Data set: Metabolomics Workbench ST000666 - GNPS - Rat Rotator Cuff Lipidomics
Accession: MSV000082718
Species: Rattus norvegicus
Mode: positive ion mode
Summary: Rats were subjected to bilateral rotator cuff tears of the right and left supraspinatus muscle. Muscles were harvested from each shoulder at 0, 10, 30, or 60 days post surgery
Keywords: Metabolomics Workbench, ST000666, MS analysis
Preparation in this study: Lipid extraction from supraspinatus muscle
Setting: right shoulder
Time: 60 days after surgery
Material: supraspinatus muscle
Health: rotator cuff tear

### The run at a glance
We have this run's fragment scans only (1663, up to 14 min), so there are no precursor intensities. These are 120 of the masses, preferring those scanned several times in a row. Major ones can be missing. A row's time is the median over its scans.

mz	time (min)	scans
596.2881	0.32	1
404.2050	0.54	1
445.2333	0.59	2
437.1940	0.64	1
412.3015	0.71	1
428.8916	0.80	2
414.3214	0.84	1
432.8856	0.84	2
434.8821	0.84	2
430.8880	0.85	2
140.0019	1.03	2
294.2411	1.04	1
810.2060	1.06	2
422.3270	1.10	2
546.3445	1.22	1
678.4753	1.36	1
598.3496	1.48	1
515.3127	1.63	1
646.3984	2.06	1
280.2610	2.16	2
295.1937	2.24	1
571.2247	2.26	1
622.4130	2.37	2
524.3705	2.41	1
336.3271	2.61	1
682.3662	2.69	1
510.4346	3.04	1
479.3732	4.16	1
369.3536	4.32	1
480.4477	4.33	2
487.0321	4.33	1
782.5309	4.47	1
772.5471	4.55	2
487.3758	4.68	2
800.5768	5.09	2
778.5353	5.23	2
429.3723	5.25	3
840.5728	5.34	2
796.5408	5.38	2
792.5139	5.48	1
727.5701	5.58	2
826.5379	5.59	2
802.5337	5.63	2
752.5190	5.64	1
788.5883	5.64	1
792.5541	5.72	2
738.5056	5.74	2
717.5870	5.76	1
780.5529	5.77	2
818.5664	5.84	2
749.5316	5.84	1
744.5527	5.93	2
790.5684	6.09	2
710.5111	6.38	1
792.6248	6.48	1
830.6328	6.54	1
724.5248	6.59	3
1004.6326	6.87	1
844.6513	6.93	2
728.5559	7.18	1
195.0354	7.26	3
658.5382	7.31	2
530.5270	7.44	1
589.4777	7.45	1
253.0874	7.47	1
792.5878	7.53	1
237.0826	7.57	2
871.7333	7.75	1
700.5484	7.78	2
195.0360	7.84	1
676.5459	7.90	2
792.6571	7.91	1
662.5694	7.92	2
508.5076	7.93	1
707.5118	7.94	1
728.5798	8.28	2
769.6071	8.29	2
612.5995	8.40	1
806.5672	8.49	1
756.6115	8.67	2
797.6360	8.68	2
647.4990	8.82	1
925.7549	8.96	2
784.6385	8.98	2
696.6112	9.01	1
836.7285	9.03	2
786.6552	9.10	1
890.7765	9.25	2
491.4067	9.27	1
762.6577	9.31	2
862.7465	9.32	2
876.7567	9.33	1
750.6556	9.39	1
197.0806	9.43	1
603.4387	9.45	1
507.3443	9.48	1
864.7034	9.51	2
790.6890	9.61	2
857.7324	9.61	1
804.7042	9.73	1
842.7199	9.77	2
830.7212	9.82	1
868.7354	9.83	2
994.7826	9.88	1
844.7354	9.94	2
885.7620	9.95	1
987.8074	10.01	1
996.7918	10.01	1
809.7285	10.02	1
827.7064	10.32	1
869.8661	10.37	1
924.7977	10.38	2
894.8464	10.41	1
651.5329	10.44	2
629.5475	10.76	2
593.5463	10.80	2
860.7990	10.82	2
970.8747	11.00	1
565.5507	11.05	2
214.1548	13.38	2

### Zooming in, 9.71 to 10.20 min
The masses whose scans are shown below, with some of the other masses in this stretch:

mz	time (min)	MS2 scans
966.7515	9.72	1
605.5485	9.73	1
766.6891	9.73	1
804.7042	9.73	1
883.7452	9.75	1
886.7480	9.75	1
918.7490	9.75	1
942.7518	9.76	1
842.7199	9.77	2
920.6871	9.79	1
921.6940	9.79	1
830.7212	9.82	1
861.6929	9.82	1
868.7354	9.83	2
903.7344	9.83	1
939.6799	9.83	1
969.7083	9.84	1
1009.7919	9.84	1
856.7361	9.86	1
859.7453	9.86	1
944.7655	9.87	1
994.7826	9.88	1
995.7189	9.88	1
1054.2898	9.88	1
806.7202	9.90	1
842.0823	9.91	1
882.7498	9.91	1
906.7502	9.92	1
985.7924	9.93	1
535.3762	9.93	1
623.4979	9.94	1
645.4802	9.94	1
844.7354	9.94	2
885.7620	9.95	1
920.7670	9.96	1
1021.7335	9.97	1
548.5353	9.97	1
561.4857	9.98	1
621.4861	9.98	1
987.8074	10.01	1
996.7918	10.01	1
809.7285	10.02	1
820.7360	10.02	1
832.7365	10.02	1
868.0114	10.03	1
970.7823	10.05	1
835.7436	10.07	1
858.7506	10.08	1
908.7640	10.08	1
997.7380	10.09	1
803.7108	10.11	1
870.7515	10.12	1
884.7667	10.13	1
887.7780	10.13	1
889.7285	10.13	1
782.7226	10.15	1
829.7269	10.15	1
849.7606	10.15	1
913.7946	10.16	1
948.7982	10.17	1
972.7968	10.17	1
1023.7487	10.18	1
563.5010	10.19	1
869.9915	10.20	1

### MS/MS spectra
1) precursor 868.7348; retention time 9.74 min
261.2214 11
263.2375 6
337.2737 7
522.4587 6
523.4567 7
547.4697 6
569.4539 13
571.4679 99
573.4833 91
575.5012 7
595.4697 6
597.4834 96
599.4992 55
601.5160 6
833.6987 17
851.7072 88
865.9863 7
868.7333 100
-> Fragments: 851.7072 C55H95O6+, 833.6987 C55H93O5+, 575.5012 C37H67O4+, 569.4539 C37H61O4+, 337.2737 C21H37O3+, 261.2214 C18H29O+. Lipid: TG 52:6 (C55H94O6, [M+NH4]+).

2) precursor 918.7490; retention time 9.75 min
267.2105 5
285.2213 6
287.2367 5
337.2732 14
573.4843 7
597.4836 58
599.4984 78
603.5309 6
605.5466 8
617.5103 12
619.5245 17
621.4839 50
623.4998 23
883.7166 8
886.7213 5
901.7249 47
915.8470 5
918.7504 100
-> Level 3: TG 56:9 | C59H96O6 | [M+NH4]+.

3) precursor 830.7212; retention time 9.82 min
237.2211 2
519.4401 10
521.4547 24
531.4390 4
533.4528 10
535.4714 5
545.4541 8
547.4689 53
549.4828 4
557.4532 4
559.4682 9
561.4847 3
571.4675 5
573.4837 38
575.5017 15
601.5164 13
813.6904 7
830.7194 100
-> triacylglycerol; TG 49:4; C52H92O6; [M+NH4]+.

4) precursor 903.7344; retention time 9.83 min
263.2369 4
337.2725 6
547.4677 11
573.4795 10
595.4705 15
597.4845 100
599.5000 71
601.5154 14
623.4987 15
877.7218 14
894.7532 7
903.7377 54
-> Best ion formula, uncertain: C57H100NaO6+. (p = 0.58)

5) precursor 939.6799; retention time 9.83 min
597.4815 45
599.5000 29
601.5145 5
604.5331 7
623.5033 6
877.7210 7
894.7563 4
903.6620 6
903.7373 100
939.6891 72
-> Elutes with scan 2, and the two masses fit one molecule, C59H96O6, as [M+NH4]+ there and [M+K]+ here. The ion is then C59H96KO6+.

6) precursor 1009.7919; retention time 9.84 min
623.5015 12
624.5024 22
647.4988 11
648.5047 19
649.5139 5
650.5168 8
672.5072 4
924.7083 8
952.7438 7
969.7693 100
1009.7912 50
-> Best ion formula, uncertain: C65H105N2O6+. This ion alone may not settle the call. (p = 0.85)

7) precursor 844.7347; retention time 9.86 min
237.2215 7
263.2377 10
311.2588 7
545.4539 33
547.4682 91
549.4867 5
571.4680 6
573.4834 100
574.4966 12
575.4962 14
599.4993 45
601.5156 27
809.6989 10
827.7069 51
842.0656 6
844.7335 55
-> Assigned ions: 827.7069 C53H95O6+, 545.4539 C35H61O4+. [M+NH4]+ of TG 50:4, C53H94O6 (rule-based lipid annotation).

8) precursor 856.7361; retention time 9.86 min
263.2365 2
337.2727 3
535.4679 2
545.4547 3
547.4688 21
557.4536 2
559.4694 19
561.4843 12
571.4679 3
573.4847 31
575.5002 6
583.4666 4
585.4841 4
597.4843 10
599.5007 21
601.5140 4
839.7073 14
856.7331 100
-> Assigned product ions: 839.7073 C54H95O6+, 599.5007 C39H67O4+, 573.4847 C37H65O4+, 561.4843 C36H65O4+, 559.4694 C36H63O4+, 547.4688 C35H63O4+. Lipid: TG 51:5 (C54H94O6, [M+NH4]+).

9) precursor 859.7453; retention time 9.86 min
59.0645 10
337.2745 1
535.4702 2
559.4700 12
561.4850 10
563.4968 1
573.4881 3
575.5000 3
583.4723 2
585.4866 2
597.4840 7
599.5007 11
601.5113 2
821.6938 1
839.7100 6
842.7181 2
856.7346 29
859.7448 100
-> Composition C53H99N2O6+; not identified further. This ion alone may not settle the call.

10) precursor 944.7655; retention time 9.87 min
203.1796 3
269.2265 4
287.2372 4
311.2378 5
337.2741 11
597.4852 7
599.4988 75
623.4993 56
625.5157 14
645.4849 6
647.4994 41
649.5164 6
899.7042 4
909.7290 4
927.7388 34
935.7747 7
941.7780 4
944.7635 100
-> triacylglycerol; TG 58:10; C61H98O6; [M+NH4]+.

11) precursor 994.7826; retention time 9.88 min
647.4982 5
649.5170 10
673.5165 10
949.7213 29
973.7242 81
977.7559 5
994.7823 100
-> Assigned ions: 673.5165 C45H69O4+, 649.5170 C43H69O4+. Composition C65H104NO6+; not identified further.

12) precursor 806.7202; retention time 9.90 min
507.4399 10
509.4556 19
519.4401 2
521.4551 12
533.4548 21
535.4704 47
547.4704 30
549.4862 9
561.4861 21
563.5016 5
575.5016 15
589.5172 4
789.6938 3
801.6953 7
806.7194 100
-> Assigned product ions: 561.4861 C36H65O4+, 547.4704 C35H63O4+, 535.4704 C34H63O4+, 533.4548 C34H61O4+. Lipid: TG 47:2 (C50H92O6, [M+NH4]+). Only the total of carbons and double bonds is known.

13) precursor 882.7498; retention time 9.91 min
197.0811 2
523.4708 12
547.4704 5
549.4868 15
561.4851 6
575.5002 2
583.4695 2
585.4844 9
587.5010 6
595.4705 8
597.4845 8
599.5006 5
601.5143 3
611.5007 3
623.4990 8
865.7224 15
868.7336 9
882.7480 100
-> Composition C56H100NO6+; not identified further. (p = 0.93)

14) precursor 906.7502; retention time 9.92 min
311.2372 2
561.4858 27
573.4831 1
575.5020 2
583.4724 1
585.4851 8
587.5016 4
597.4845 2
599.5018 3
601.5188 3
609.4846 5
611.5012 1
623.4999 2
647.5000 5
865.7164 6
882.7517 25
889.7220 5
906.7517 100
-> Composition C58H100NO6+; not identified further. (p = 0.96) Class: Glycerolipids.

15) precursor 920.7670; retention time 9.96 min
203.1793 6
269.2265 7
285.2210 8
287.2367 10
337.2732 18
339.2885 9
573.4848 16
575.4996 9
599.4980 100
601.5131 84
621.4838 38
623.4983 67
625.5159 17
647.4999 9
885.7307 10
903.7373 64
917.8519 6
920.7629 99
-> Assigned product ions: 625.5159 C41H69O4+, 621.4838 C41H65O4+, 573.4848 C37H65O4+, 337.2732 C21H37O3+. Lipid: TG 56:8 (C59H98O6, [M+NH4]+). Only the total of carbons and double bonds is known.

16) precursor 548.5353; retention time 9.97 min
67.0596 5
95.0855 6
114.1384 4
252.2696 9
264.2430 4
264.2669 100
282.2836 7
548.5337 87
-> Assigned product ions: 264.2669 C18H34N+, 252.2696 C17H34N+. Composition C36H70NO2+; not identified further. (p = 1.00) Class: Sphingolipids.

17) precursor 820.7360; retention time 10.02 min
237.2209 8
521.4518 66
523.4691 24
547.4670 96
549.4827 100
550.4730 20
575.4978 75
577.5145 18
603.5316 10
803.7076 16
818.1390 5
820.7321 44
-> Fragments: 803.7076 C51H95O6+, 603.5316 C39H71O4+, 523.4691 C33H63O4+. [M+NH4]+ of TG 48:2, C51H94O6 (rule-based lipid annotation).

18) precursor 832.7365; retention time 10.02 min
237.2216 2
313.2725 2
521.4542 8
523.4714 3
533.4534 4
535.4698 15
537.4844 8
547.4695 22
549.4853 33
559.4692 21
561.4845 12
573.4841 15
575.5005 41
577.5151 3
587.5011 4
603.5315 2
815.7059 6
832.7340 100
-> Peaks explained: 575.5005 C37H67O4+, 549.4853 C35H65O4+, 547.4695 C35H63O4+. Lipid: TG 49:3 (C52H94O6, [M+NH4]+).

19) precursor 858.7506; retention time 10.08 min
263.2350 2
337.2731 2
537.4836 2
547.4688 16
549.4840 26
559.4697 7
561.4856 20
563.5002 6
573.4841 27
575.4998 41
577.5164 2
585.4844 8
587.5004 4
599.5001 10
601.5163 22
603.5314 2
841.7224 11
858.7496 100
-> triacylglycerol; TG 51:4; C54H96O6; [M+NH4]+.

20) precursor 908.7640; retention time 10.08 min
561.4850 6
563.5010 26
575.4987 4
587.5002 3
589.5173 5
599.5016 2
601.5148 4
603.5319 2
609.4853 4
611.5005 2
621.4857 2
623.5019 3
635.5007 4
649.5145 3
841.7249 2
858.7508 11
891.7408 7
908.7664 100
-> Composition C58H102NO6+; not identified further. (p = 0.95)

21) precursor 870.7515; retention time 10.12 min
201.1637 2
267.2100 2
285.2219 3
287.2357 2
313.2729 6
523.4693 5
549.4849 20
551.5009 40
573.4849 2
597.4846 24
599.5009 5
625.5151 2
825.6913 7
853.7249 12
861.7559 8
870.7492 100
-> Assigned product ions: 597.4846 C39H65O4+, 551.5009 C35H67O4+. Level 3: TG 52:5 | C55H96O6 | [M+NH4]+.

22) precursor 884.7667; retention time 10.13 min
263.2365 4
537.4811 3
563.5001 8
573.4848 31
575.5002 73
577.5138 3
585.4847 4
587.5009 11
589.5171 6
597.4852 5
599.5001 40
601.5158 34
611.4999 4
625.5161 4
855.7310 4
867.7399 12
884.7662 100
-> Fragment formulas: 601.5158 C39H69O4+, 599.5001 C39H67O4+, 575.5002 C37H67O4+. Lipid: TG 53:5 (C56H98O6, [M+NH4]+). Sum composition; the individual chains are not resolved.

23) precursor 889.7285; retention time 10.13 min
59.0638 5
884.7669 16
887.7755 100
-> Best ion formula, uncertain: C58H97O6+. A better scan would help confirm this. Much of the strong signal is not assigned to this ion.

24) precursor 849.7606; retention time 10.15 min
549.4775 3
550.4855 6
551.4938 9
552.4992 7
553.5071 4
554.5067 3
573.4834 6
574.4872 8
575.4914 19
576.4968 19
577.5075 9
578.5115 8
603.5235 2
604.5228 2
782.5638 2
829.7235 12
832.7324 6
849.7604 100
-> Best ion formula, uncertain: C52H101N2O6+. This ion alone may not settle the call. (p = 0.75)

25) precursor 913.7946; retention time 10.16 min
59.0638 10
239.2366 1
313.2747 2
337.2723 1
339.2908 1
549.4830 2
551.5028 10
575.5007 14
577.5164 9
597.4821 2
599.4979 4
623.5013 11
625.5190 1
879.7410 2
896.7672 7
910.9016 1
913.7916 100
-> Mass differences fit NH3 to 896.7672. Fragment formulas: 896.7672 C57H102NO6+, 623.5013 C36H67N2O6+, 551.5028 C35H67O4+. Best ion formula, uncertain: C57H105N2O6+. (p = 0.56)

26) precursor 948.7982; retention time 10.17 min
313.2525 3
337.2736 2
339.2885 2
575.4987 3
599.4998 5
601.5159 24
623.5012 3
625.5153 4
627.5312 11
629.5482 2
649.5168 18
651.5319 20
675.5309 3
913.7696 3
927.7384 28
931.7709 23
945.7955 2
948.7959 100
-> triacylglycerol; TG 58:8; C61H102O6; [M+NH4]+.

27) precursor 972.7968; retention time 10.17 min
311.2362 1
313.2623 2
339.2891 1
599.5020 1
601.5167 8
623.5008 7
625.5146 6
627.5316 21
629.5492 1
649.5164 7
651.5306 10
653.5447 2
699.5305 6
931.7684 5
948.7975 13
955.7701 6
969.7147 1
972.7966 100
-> Peaks explained: 651.5306 C43H71O4+, 627.5316 C41H71O4+, 601.5167 C39H69O4+. Composition C63H106NO6+; not identified further. (p = 0.95)

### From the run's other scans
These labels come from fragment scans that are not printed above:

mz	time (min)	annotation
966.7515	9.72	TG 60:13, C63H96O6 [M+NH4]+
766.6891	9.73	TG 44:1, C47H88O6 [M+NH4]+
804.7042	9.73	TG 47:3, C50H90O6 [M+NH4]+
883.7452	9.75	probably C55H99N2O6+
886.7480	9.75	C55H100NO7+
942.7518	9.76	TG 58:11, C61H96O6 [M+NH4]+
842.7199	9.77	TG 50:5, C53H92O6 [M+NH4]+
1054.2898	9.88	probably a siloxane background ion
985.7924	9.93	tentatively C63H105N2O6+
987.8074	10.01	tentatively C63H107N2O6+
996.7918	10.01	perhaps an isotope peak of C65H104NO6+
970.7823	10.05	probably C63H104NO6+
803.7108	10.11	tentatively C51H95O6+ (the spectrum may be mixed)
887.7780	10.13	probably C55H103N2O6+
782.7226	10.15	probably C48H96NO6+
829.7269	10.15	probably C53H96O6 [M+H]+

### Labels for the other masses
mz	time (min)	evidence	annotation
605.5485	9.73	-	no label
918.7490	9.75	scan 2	TG 56:9, C59H96O6 [M+NH4]+
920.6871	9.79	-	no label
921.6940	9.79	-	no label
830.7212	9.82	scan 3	TG 49:4, C52H92O6 [M+NH4]+
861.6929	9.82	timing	probably [M+Na]+ of the molecule that gives 856.7361 (TG 51:5)
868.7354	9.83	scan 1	TG 52:6, C55H94O6 [M+NH4]+
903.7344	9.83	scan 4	tentatively C57H100NaO6+
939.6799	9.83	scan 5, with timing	probably [M+K]+ of the molecule that gives 918.7490 (TG 56:9)
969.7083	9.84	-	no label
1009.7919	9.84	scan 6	tentatively C65H105N2O6+
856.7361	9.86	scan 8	TG 51:5, C54H94O6 [M+NH4]+
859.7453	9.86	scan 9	probably C53H99N2O6+
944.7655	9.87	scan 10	TG 58:10, C61H98O6 [M+NH4]+
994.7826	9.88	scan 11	probably C65H104NO6+
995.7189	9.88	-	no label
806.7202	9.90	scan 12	TG 47:2, C50H92O6 [M+NH4]+
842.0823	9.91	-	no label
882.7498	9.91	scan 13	C56H100NO6+
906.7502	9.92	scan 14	C58H100NO6+
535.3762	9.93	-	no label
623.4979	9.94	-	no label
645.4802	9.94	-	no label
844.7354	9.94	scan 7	TG 50:4, C53H94O6 [M+NH4]+
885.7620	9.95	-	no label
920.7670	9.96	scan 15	TG 56:8, C59H98O6 [M+NH4]+
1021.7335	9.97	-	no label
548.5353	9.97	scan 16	C36H70NO2+
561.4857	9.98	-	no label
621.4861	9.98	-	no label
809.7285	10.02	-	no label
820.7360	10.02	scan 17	TG 48:2, C51H94O6 [M+NH4]+
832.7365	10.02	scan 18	TG 49:3, C52H94O6 [M+NH4]+
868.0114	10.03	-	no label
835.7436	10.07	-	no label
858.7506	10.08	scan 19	TG 51:4, C54H96O6 [M+NH4]+
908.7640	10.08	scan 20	C58H102NO6+
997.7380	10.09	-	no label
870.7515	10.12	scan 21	TG 52:5, C55H96O6 [M+NH4]+
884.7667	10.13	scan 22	TG 53:5, C56H98O6 [M+NH4]+
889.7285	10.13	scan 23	tentatively C58H97O6+ (the spectrum may be mixed)
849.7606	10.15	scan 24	tentatively C52H101N2O6+
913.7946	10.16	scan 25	tentatively C57H105N2O6+
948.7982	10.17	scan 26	TG 58:8, C61H102O6 [M+NH4]+
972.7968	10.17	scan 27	C63H106NO6+
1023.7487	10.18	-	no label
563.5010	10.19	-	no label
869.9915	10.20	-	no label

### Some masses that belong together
- At 9.75 min, 2 masses probably come from one molecule, TG 56:9 (C59H96O6): 918.7490 [M+NH4]+ and 939.6799 [M+K]+.
- At 9.86 min, 2 masses probably come from one molecule, TG 51:5 (C54H94O6): 856.7361 [M+NH4]+ and 861.6929 [M+Na]+.